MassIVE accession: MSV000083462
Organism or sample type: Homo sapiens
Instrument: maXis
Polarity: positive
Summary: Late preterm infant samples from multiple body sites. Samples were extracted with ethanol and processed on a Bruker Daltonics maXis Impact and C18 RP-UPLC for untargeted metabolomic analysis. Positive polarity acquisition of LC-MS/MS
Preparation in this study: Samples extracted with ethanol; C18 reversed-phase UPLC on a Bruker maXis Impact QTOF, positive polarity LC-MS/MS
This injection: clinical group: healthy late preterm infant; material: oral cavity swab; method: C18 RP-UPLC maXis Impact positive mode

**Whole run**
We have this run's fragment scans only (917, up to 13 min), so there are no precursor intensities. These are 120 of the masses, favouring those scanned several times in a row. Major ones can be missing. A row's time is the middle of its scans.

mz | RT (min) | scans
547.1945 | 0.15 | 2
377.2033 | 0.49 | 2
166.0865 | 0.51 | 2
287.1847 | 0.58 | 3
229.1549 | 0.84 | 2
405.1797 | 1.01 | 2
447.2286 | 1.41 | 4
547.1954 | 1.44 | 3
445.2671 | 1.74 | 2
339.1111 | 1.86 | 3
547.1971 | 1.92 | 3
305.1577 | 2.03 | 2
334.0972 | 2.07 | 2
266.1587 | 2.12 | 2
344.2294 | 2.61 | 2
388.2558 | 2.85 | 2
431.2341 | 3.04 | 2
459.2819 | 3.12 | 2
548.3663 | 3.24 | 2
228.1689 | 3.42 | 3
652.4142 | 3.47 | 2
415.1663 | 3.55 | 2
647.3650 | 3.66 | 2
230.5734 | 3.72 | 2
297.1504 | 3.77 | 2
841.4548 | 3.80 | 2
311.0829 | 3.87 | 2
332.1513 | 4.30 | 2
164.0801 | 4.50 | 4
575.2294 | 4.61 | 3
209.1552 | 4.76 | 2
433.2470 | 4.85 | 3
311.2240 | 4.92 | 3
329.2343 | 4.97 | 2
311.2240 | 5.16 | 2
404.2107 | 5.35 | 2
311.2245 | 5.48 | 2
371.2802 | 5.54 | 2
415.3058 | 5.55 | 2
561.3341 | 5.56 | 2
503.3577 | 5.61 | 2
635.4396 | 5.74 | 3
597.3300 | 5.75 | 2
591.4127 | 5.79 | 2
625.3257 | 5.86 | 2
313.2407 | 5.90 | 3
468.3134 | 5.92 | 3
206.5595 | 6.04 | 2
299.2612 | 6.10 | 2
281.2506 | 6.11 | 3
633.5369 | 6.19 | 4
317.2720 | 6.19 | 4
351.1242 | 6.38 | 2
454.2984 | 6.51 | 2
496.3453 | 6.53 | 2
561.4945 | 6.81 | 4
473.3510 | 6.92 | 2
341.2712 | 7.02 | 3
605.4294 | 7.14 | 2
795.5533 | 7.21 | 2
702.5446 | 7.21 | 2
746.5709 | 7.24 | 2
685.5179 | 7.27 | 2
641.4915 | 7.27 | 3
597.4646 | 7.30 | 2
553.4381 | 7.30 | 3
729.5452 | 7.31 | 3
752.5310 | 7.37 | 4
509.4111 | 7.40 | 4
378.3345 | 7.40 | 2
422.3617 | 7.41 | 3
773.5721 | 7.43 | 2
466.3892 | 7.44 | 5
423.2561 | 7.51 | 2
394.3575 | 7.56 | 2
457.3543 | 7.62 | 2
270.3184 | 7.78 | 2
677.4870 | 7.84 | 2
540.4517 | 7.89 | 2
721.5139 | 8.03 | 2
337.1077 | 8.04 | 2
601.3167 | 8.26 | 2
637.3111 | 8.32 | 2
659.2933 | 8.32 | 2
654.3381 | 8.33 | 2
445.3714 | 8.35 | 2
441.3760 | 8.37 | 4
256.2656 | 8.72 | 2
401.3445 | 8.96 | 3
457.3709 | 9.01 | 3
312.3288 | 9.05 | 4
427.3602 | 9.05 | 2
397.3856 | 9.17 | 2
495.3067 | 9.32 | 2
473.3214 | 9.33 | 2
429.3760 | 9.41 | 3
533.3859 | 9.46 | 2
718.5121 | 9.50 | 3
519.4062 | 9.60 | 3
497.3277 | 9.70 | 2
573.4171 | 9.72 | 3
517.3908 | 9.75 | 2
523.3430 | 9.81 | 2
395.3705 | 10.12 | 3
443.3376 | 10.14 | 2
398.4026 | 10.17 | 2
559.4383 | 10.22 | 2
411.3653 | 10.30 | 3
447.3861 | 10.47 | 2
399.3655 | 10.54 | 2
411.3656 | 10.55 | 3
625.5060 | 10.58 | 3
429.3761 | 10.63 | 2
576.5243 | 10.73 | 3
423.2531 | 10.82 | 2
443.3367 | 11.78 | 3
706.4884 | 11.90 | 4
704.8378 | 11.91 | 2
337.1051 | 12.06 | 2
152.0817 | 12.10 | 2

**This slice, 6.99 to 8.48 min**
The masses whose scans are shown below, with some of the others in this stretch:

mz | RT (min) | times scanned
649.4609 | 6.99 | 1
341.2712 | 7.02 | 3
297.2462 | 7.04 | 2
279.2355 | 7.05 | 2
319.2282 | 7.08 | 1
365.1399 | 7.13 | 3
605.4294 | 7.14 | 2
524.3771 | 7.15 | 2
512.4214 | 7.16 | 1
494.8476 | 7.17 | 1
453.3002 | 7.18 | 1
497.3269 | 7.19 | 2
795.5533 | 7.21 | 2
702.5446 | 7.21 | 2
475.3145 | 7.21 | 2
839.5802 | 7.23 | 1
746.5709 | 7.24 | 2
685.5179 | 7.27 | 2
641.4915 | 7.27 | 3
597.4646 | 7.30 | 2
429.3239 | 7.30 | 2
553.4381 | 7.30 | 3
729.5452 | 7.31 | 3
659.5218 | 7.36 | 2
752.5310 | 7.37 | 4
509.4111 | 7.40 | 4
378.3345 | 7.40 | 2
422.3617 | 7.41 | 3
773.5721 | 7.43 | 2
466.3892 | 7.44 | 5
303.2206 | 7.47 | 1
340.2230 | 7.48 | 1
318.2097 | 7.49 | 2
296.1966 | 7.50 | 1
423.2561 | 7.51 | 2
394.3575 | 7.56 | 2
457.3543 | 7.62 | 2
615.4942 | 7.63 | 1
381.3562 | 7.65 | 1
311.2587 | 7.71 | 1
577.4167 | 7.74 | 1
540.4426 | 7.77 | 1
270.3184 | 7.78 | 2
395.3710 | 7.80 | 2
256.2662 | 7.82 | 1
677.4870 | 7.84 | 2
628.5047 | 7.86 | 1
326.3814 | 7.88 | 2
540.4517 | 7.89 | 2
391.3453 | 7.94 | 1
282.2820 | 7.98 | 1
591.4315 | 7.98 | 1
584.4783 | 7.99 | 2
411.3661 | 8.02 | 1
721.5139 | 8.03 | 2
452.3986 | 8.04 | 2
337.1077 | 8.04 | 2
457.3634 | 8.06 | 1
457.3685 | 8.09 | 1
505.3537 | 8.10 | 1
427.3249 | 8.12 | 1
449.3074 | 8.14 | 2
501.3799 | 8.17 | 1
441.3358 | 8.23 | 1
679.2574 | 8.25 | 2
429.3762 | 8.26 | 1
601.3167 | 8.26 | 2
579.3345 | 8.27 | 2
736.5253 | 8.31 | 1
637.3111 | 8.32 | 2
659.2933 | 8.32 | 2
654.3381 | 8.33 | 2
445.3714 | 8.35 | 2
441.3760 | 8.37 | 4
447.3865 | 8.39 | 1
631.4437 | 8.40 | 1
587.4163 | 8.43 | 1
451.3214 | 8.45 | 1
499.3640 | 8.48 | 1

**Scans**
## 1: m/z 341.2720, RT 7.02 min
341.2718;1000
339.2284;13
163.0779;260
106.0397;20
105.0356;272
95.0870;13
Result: Formula candidates: C20H37O4+ 0.51. If right, neutral C20H36O4, [M+H]+. Under C20H37O4+: fragments: 163.0779 C10H11O2+, 105.0356 C7H5O+, 95.0870 C7H11+.

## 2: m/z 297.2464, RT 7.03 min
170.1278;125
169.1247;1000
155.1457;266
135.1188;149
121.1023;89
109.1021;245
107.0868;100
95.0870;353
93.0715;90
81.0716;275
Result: The ion is C18H33O3+. A better scan would help confirm this. (p = 0.90).
Peak formulas, by exact mass: 81.0716: C6H9+; 93.0715: C7H9+; 95.0870: C7H11+; 107.0868: C8H11+ (C10H22O3 lost); 109.1021: C8H13+ (C10H20O3 lost); 121.1023: C9H13+ (C9H20O3 lost); 135.1188: C10H15+ (C8H18O3 lost); 169.1247: C10H17O2+ (C8H16O lost)

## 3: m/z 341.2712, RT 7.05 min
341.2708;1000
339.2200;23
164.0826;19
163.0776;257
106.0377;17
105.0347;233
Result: Formula candidates: C20H37O4+ 0.51. If right, neutral C20H36O4, [M+H]+. Under C20H37O4+: fragments: 163.0776 C10H11O2+, 105.0347 C7H5O+.

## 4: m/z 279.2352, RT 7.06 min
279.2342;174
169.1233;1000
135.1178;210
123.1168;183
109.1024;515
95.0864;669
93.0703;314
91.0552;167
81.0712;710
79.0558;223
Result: Tentative composition C18H31O2+. A better scan would help confirm this. (p = 0.88).
Peak formulas, by exact mass: 79.0558: C6H7+; 81.0712: C6H9+ (C12H22O2 lost); 91.0552: C7H7+ (C11H24O2 lost); 93.0703: C7H9+ (C11H22O2 lost); 95.0864: C7H11+ (C11H20O2 lost); 109.1024: C8H13+ (C10H18O2 lost); 123.1168: C9H15+ (C9H16O2 lost); 135.1178: C10H15+ (C8H16O2 lost); 169.1233: C10H17O2+ (C8H14 lost); 279.2342: C18H31O2+ (precursor)

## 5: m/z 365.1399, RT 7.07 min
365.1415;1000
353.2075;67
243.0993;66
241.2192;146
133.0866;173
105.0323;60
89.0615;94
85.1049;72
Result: Likely formula C20H22O5 ([M+Na]+, ion C20H22NaO5+). (p = 0.77). Class: Benzene and substituted derivatives. A better scan would help confirm this.
Ranked candidates for C20H22O5 [M+Na]+: Di(propylene glycol) dibenzoate, CC(COCC(C)OC(=O)c1ccccc1)OC(=O)c1ccccc1: 0.20; 2-(2-benzoyloxypropoxy)propyl benzoate, CC(COC(=O)c1ccccc1)OCC(C)OC(=O)c1ccccc1: 0.11; 3-(3-benzoyloxypropoxy)propyl benzoate, O=C(OCCCOCCCOC(=O)c1ccccc1)c1ccccc1: 0.08; something else: 0.61
Peak formulas, by exact mass: 243.0993: C13H16NaO3+ (C7H6O2 lost); 365.1415: C20H22NaO5+ (precursor)

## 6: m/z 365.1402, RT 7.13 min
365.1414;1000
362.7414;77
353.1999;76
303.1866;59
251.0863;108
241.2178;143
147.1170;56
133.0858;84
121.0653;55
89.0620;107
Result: Tentative composition C20H22NaO5+. A better scan would help confirm this. (p = 0.72).
Ranked candidates for C20H22O5 [M+Na]+: Di(propylene glycol) dibenzoate, CC(COCC(C)OC(=O)c1ccccc1)OC(=O)c1ccccc1: 0.18; 2-(2-benzoyloxypropoxy)propyl benzoate, CC(COC(=O)c1ccccc1)OCC(C)OC(=O)c1ccccc1: 0.13; 3-(3-benzoyloxypropoxy)propyl benzoate, O=C(OCCCOCCCOC(=O)c1ccccc1)c1ccccc1: 0.09; 2-(1-benzoyloxypropan-2-yloxy)propyl benzoate, CC(COC(=O)c1ccccc1)OC(C)COC(=O)c1ccccc1: 0.04; something else: 0.56
Peak formulas, by exact mass: 121.0653: C8H9O+; 147.1170: C11H15+; 365.1414: C20H22NaO5+ (precursor)

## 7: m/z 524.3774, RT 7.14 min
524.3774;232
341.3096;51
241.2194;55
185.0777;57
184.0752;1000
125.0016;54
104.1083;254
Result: The ion is C26H55NO7P+. (p = 0.94). Class: Glycerophospholipids. A better scan would help confirm this.
Peak formulas, by exact mass: 104.1083: C5H14NO+; 125.0016: C2H6O4P+; 241.2194: C15H29O2+; 524.3774: C26H55NO7P+ (precursor)

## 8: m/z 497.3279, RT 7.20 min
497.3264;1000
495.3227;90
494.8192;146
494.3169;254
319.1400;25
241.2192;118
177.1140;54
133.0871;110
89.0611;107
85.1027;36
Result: Small ions: 89.0611 C4H9O2+, 85.1027 C6H13+.

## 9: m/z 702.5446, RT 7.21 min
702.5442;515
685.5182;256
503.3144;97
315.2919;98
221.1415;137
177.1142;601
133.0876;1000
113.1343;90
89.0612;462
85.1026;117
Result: [M+NH4]+ of C35H72O12; a weak lead is CCCCCCCCCCCCCOCCOCCOCCOCCOCCOCCOCCOCCOCCOCCOCCO or something close to it. (p = 0.51). Class: Organooxygen compounds.
Ranked candidates for C35H72O12 [M+NH4]+: CCCCCCCCCCCCCOCCOCCOCCOCCOCCOCCOCCOCCOCCOCCOCCO: 0.41; CC(C)CCCCCCCCCCOCCOCCOCCOCCOCCOCCOCCOCCOCCOCCOCCO: 0.07; something else: 0.52
Peak formulas, by exact mass: 85.1026: C6H13+; 89.0612: C4H9O2+; 113.1343: C8H17+; 133.0876: C6H13O3+; 177.1142: C8H17O4+; 315.2919: C19H39O3+; 503.3144: C22H47O12+ (C13H29N lost); 685.5182: C35H73O12+ (NH3 lost); 702.5442: C35H76NO12+ (precursor)

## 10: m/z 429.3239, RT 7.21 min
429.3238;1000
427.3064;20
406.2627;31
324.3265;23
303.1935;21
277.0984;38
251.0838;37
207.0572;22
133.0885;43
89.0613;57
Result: Small ions: 89.0613 C4H9O2+.

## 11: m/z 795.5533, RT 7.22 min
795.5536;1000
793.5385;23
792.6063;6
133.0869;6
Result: Tentative composition C39H80NaO14+. Another ion of the same compound would help confirm this.

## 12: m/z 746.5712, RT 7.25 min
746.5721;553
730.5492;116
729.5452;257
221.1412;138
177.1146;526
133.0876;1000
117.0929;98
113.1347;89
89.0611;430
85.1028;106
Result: Precursor loses NH3 to 729.5452. Small ions: 113.1347 C8H17+, 89.0611 C4H9O2+, 85.1028 C6H13+.

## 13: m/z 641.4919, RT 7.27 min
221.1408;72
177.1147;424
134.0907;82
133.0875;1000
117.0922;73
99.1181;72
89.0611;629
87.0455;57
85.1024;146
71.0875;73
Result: [M+H]+ of C33H68O11; a weak lead is C13-Alcohol-10-ethoxylate, CCCCCCCCCCCCCOCCOCCOCCOCCOCCOCCOCCOCCOCCOCCO or something close to it. (p = 0.51).
Ranked candidates for C33H68O11 [M+H]+: C13-Alcohol-10-ethoxylate, CCCCCCCCCCCCCOCCOCCOCCOCCOCCOCCOCCOCCOCCOCCO: 0.34; CC(C)CCCCCCCCCCOCCOCCOCCOCCOCCOCCOCCOCCOCCOCCO: 0.03; something else: 0.63
Peak formulas, by exact mass: 71.0875: C5H11+; 85.1024: C6H13+; 87.0455: C4H7O2+; 89.0611: C4H9O2+; 99.1181: C7H15+; 117.0922: C6H13O2+; 133.0875: C6H13O3+; 177.1147: C8H17O4+; 221.1408: C10H21O5+

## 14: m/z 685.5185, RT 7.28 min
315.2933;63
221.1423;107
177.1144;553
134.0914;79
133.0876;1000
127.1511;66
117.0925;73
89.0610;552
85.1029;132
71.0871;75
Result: Elutes with scan 9, and the two masses fit one molecule, C35H72O12, as [M+NH4]+ there and [M+H]+ here. [M+H]+ of C35H72O12; a weak lead is CCCCCCCCCCCCCOCCOCCOCCOCCOCCOCCOCCOCCOCCOCCOCCO or something close to it. (p = 0.50). Class: Organooxygen compounds.
Ranked candidates for C35H72O12 [M+H]+: CCCCCCCCCCCCCOCCOCCOCCOCCOCCOCCOCCOCCOCCOCCOCCO: 0.42; CC(C)CCCCCCCCCCOCCOCCOCCOCCOCCOCCOCCOCCOCCOCCOCCO: 0.05; something else: 0.53
Peak formulas, by exact mass: 71.0871: C5H11+; 85.1029: C6H13+; 89.0610: C4H9O2+; 117.0925: C6H13O2+; 133.0876: C6H13O3+; 177.1144: C8H17O4+; 315.2933: C19H39O3+

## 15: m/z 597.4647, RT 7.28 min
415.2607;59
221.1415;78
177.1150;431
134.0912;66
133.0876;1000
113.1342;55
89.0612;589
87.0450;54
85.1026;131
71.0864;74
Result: Likely formula C31H64O10 ([M+H]+, ion C31H65O10+). (p = 0.86). Class: Organooxygen compounds. A better scan would help confirm this.
Ranked candidates for C31H64O10 [M+H]+: CCCCCCCCCCCCCOCCOCCOCCOCCOCCOCCOCCOCCOCCO: 0.21; CC(C)CCCCCCCCCCOCCOCCOCCOCCOCCOCCOCCOCCOCCO: 0.03; CCCCCCCCCCC(C)COCCOCCOCCOCCOCCOCCOCCOCCOCCO: 0.03; something else: 0.73
Peak formulas, by exact mass: 71.0864: C5H11+; 85.1026: C6H13+; 87.0450: C4H7O2+; 89.0612: C4H9O2+; 113.1342: C8H17+; 133.0876: C6H13O3+; 177.1150: C8H17O4+; 221.1415: C10H21O5+

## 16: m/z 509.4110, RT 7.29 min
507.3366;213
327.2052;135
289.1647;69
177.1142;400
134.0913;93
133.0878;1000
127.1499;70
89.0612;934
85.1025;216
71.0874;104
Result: Likely formula C27H56O8 ([M+H]+, ion C27H57O8+). (p = 0.86). Class: Organooxygen compounds. A better scan would help confirm this.
Ranked candidates for C27H56O8 [M+H]+: CCCCCCCCCCCCCOCCOCCOCCOCCOCCOCCOCCO: 0.10; CC(C)CCCCCCCCCCOCCOCCOCCOCCOCCOCCOCCO: 0.08; something else: 0.82
Peak formulas, by exact mass: 71.0874: C5H11+; 85.1025: C6H13+; 127.1499: C9H19+; 327.2052: C14H31O8+ (C13H26 lost)

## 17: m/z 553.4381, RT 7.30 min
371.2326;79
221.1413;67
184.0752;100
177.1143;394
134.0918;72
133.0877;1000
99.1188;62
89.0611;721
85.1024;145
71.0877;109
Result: Likely formula C29H60O9 ([M+H]+, ion C29H61O9+). (p = 0.87). Class: Organooxygen compounds. A better scan would help confirm this.
Ranked candidates for C29H60O9 [M+H]+: CCCCCCCCCCCCCOCCOCCOCCOCCOCCOCCOCCOCCO: 0.19; something else: 0.81
Peak formulas, by exact mass: 71.0877: C5H11+; 85.1024: C6H13+; 89.0611: C4H9O2+; 99.1188: C7H15+; 133.0877: C6H13O3+; 177.1143: C8H17O4+; 221.1413: C10H21O5+; 371.2326: C16H35O9+ (C13H26 lost)

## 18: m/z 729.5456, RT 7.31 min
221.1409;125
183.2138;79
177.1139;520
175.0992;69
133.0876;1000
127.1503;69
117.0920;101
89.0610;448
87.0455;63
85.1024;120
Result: Tentative composition C37H77O13+. Another ion of the same compound would help confirm this. (p = 0.78).
Peak formulas, by exact mass: 85.1024: C6H13+; 87.0455: C4H7O2+; 89.0610: C4H9O2+; 117.0920: C6H13O2+; 127.1503: C9H19+; 133.0876: C6H13O3+; 175.0992: C8H15O4+; 177.1139: C8H17O4+; 221.1409: C10H21O5+

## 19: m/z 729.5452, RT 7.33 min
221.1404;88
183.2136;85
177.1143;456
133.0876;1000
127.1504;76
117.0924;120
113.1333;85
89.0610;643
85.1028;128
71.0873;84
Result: Tentative composition C37H77O13+. Another ion of the same compound would help confirm this. (p = 0.81).
Peak formulas, by exact mass: 71.0873: C5H11+; 85.1028: C6H13+; 89.0610: C4H9O2+; 113.1333: C8H17+; 117.0924: C6H13O2+; 127.1504: C9H19+; 133.0876: C6H13O3+; 177.1143: C8H17O4+; 183.2136: C13H27+; 221.1404: C10H21O5+

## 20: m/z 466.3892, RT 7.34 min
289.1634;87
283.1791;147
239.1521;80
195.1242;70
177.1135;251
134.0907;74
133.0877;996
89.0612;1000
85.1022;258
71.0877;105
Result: Small ions: 89.0612 C4H9O2+, 85.1022 C6H13+, 71.0877 C5H11+.

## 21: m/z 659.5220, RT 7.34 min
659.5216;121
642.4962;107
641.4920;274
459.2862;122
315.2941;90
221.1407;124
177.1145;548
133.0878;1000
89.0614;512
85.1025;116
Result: Small ions: 89.0614 C4H9O2+, 85.1025 C6H13+.

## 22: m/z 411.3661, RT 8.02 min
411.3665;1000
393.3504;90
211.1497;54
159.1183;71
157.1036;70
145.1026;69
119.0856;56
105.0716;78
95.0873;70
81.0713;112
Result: Tentative composition C29H47O+. (p = 0.52). Class: Steroids and steroid derivatives.
Peak formulas, by exact mass: 81.0713: C6H9+; 95.0873: C7H11+; 105.0716: C8H9+; 119.0856: C9H11+; 145.1026: C11H13+; 157.1036: C12H13+; 159.1183: C12H15+; 211.1497: C16H19+; 393.3504: C29H45+ (H2O lost); 411.3665: C29H47O+ (precursor)

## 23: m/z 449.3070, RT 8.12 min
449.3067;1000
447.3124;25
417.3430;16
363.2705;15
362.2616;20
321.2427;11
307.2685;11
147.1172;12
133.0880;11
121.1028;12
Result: Likely formula C28H42O3 ([M+Na]+, ion C28H42NaO3+). Another ion of the same compound would help confirm this. (p = 0.90).
Peak formulas, by exact mass: 121.1028: C9H13+; 147.1172: C11H15+; 449.3067: C28H42NaO3+ (precursor)

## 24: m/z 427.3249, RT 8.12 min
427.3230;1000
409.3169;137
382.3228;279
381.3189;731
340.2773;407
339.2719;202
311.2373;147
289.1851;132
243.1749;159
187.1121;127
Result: Appears at about the same time as scan 23, and together they fit one molecule, C28H42O3, as [M+Na]+ there and [M+H]+ here. That would make the ion C28H43O3+.
Peak formulas, by exact mass: 187.1121: C13H15O+; 243.1749: C17H23O+ (C11H20O2 lost); 311.2373: C22H31O+ (C6H12O2 lost); 339.2719: C24H35O+ (C4H8O2 lost); 381.3189: C27H41O+ (CH2O2 lost); 427.3230: C28H43O3+ (precursor)

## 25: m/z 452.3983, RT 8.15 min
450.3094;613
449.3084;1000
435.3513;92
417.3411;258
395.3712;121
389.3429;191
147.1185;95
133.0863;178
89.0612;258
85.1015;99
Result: Tentative composition C24H54NO6+. A better scan would help confirm this. Some main peaks are unassigned, so the spectrum may be mixed.

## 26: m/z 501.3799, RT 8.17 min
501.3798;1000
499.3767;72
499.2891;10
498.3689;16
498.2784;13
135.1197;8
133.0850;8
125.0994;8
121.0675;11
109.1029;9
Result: Tentative composition C26H54NaO7+. Another ion of the same compound would help confirm this.

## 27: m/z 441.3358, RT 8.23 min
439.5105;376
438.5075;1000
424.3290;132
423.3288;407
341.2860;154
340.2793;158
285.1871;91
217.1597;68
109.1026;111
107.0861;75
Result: Precursor loses H2O to 423.3288. Small ions: 109.1026 C8H13+.

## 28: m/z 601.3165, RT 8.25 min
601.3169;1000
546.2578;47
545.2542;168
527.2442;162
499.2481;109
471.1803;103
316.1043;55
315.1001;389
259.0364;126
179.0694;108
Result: Likely formula C28H51O10P ([M+Na]+, ion C28H51NaO10P+). A better scan would help confirm this. (p = 0.77).
Peak formulas, by exact mass: 471.1803: C20H33NaO9P+ (C8H18O lost); 527.2442: C24H41NaO9P+ (C4H10O lost); 545.2542: C24H43NaO10P+ (C4H8 lost); 601.3169: C28H51NaO10P+ (precursor)

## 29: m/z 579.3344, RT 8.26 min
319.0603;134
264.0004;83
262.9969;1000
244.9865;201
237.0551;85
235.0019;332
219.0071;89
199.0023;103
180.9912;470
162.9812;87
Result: Elutes with scan 28, and together they fit one molecule, C28H51O10P, as [M+Na]+ there and [M+H]+ here. The ion is then C28H52O10P+.
Ranked candidates for C28H51O10P [M+H]+: CCCCOC(=O)CC(C(=O)OCCCC)P(=O)(OCCCC)C(CC(=O)OCCCC)C(=O)OCCCC (in silico): 0.13; something else: 0.87
Peak formulas, by exact mass: 162.9812: C4H4O5P+; 180.9912: C4H6O6P+; 244.9865: C8H6O7P+

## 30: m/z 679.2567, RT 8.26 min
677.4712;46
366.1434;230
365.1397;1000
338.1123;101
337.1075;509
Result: Formula candidates: C40H39O10+ 0.21.

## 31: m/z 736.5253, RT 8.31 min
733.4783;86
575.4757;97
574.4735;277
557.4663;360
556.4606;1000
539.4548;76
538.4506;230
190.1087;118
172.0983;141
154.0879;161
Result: Likely formula C38H73NO12 ([M+H]+, ion C38H74NO12+). (p = 0.80).
Ranked candidates for C38H73NO12 [M+H]+: CCCCCCCCCCCCCCCCCCCCCCC(O)C(=O)NC(COC1OC(CO)C(O)C(O)C1O)C(O)C(O)CCCC(=O)O (in silico): 0.13; something else: 0.87
Peak formulas, by exact mass: 154.0879: C8H12NO2+; 172.0983: C8H14NO3+; 190.1087: C8H16NO4+; 538.4506: C32H60NO5+ (C6H14O7 lost); 556.4606: C32H62NO6+ (C6H12O6 lost); 574.4735: C32H64NO7+ (C6H10O5 lost)

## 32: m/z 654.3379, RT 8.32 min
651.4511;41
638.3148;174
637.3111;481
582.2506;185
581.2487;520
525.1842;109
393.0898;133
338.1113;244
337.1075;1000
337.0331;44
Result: Precursor loses NH3 to 637.3111. Formula candidates: C35H48N3O9+ 0.12.

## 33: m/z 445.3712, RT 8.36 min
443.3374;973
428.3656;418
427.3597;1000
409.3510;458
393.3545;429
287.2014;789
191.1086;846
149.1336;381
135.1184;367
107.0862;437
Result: Likely formula C29H48O3 ([M+H]+, ion C29H49O3+). (p = 0.73). Class: Steroids and steroid derivatives. A better scan would help confirm this.
Peak formulas, by exact mass: 107.0862: C8H11+; 135.1184: C10H15+; 149.1336: C11H17+; 191.1086: C12H15O2+; 287.2014: C19H27O2+ (C10H22O lost); 409.3510: C29H45O+ (2 H2O lost); 427.3597: C29H47O2+ (H2O lost)

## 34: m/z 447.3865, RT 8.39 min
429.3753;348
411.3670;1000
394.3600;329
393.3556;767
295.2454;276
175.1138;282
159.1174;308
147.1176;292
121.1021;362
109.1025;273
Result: Likely formula C29H50O3 ([M+H]+, ion C29H51O3+). (p = 0.84). Class: Steroids and steroid derivatives.
Ranked candidates for C29H50O3 [M+H]+: CCC(CCC(C)C1CCC2C3CC(=O)C4(O)CC(O)CCC4(C)C3CCC12C)C(C)C: 0.15; CC(CCC(C)C(C)(C)C)C1CCC2C3CC(=O)C4(O)CC(O)CCC4(C)C3CCC12C: 0.04; something else: 0.81
Peak formulas, by exact mass: 109.1025: C8H13+; 121.1021: C9H13+; 147.1176: C11H15+; 159.1174: C12H15+; 175.1138: C12H15O+; 393.3556: C29H45+ (3 H2O lost); 411.3670: C29H47O+ (2 H2O lost); 429.3753: C29H49O2+ (H2O lost)

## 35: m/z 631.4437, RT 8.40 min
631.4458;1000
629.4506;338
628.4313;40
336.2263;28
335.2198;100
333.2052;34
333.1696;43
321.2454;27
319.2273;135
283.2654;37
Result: Tentative composition C32H64NaO10+. Another ion of the same compound would help confirm this.

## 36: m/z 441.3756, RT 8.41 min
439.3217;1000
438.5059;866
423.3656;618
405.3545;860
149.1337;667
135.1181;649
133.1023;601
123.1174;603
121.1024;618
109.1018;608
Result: Likely formula C30H48O2 ([M+H]+, ion C30H49O2+). (p = 0.79).
Peak formulas, by exact mass: 109.1018: C8H13+; 121.1024: C9H13+; 123.1174: C9H15+; 133.1023: C10H13+; 135.1181: C10H15+; 149.1337: C11H17+; 405.3545: C30H45+ (2 H2O lost); 423.3656: C30H47O+ (H2O lost)

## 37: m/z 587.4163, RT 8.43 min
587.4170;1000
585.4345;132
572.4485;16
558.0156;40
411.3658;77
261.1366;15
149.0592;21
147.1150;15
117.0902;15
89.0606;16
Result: Small ions: 89.0606 C4H9O2+.

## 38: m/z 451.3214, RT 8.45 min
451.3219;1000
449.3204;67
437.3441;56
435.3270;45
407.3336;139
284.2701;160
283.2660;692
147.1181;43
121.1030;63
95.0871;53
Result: Tentative composition C30H43O3+. A better scan would help confirm this. (p = 0.70).
Peak formulas, by exact mass: 95.0871: C7H11+; 121.1030: C9H13+; 147.1181: C11H15+; 283.2660: C18H35O2+ (C12H8O lost); 407.3336: C29H43O+ (CO2 lost)

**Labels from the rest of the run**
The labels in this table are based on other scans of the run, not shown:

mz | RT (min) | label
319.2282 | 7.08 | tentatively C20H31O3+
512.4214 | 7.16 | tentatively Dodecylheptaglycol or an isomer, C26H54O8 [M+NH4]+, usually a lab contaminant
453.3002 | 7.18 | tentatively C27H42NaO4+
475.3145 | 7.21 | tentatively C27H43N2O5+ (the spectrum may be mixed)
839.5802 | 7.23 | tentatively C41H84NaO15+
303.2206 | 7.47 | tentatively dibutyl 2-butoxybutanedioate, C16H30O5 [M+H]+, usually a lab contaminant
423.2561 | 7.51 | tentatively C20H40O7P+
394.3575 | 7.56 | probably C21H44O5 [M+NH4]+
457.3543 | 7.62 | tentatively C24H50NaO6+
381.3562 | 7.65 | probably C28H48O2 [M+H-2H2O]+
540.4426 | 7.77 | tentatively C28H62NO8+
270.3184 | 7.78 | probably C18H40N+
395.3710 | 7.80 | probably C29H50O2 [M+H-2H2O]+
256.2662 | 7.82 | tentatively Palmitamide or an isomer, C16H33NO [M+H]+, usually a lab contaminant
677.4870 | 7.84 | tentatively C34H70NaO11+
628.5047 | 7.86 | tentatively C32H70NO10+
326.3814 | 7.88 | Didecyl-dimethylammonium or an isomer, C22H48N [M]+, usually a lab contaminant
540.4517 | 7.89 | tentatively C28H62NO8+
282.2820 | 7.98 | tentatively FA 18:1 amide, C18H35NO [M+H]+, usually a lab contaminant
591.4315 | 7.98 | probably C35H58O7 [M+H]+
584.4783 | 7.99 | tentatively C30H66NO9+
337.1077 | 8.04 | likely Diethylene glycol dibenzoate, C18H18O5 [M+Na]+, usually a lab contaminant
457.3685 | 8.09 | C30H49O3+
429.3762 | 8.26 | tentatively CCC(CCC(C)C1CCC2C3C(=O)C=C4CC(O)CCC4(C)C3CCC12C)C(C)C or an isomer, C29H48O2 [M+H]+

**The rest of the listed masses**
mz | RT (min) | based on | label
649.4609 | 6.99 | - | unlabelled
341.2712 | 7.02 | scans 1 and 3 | unlabelled
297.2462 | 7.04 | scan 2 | probably C18H33O3+
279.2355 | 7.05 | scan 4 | tentatively C18H31O2+
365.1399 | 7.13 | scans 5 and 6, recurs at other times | probably C20H22O5 [M+Na]+ (perhaps background, or a peak's tail)
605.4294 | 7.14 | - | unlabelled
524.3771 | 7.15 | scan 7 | probably C26H55NO7P+
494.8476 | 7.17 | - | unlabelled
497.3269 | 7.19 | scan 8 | unlabelled
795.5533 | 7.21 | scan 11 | tentatively C39H80NaO14+
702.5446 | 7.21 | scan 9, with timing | probably [M+NH4]+ of the molecule that gives 685.5179 (C35H72O12), usually a lab contaminant
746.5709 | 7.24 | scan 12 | unlabelled
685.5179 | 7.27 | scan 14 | tentatively CCCCCCCCCCCCCOCCOCCOCCOCCOCCOCCOCCOCCOCCOCCOCCO or an isomer, C35H72O12 [M+H]+, usually a lab contaminant
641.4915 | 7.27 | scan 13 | tentatively C13-Alcohol-10-ethoxylate or an isomer, C33H68O11 [M+H]+, usually a lab contaminant
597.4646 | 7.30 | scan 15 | probably C31H64O10 [M+H]+, in a PEG-type series, so probably a contaminant
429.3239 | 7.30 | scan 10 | unlabelled
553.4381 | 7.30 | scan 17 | probably C29H60O9 [M+H]+, in a PEG-type series, so probably a contaminant
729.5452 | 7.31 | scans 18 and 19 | tentatively C37H77O13+, in a PEG-type series, so probably a contaminant
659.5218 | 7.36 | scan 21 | unlabelled
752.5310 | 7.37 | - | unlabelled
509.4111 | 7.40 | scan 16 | probably C27H56O8 [M+H]+, in a PEG-type series, so probably a contaminant
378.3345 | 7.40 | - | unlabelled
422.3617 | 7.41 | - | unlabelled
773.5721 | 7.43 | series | probably a PEG-type polymer or detergent, in a series with steps of C2H4O
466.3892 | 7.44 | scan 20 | unlabelled
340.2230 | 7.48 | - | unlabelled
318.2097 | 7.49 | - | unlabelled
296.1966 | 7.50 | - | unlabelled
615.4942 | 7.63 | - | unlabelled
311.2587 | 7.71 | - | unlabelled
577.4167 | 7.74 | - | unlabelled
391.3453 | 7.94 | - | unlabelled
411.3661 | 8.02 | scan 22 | tentatively C29H47O+
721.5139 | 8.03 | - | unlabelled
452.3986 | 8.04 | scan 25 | tentatively C24H54NO6+ (the spectrum may be mixed)
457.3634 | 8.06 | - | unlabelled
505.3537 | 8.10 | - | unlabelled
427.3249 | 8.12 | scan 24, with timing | probably [M+H]+ of the molecule that gives 449.3074 (C28H42O3)
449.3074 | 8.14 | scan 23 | probably C28H42O3 [M+Na]+
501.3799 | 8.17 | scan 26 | tentatively C26H54NaO7+
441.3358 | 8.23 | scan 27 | unlabelled
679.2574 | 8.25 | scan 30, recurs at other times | unlabelled (perhaps background, or a peak's tail)
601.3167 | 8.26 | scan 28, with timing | probably [M+Na]+ of the molecule that gives 579.3345 (C28H51O10P)
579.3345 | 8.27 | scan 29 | probably C28H51O10P [M+H]+
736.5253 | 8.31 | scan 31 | probably C38H73NO12 [M+H]+
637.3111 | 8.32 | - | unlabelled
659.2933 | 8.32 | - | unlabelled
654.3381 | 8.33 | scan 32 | unlabelled
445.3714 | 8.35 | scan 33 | probably C29H48O3 [M+H]+
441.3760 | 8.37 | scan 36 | probably C30H48O2 [M+H]+
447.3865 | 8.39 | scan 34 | probably C29H50O3 [M+H]+
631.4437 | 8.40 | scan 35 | tentatively C32H64NaO10+
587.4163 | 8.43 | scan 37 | unlabelled
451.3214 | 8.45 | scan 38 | tentatively C30H43O3+
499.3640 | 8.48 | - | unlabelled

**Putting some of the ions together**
- At 7.27 min, 2 masses probably come from one molecule, tentatively CCCCCCCCCCCCCOCCOCCOCCOCCOCCOCCOCCOCCOCCOCCOCCO or an isomer (C35H72O12), usually a lab contaminant: 685.5179 [M+H]+ and 702.5446 [M+NH4]+.
- At 8.14 min, 2 masses probably come from one molecule, C28H42O3: 449.3074 [M+Na]+ and 427.3249 [M+H]+.
- At 8.27 min, 2 masses probably come from one molecule, C28H51O10P: 579.3345 [M+H]+ and 601.3167 [M+Na]+.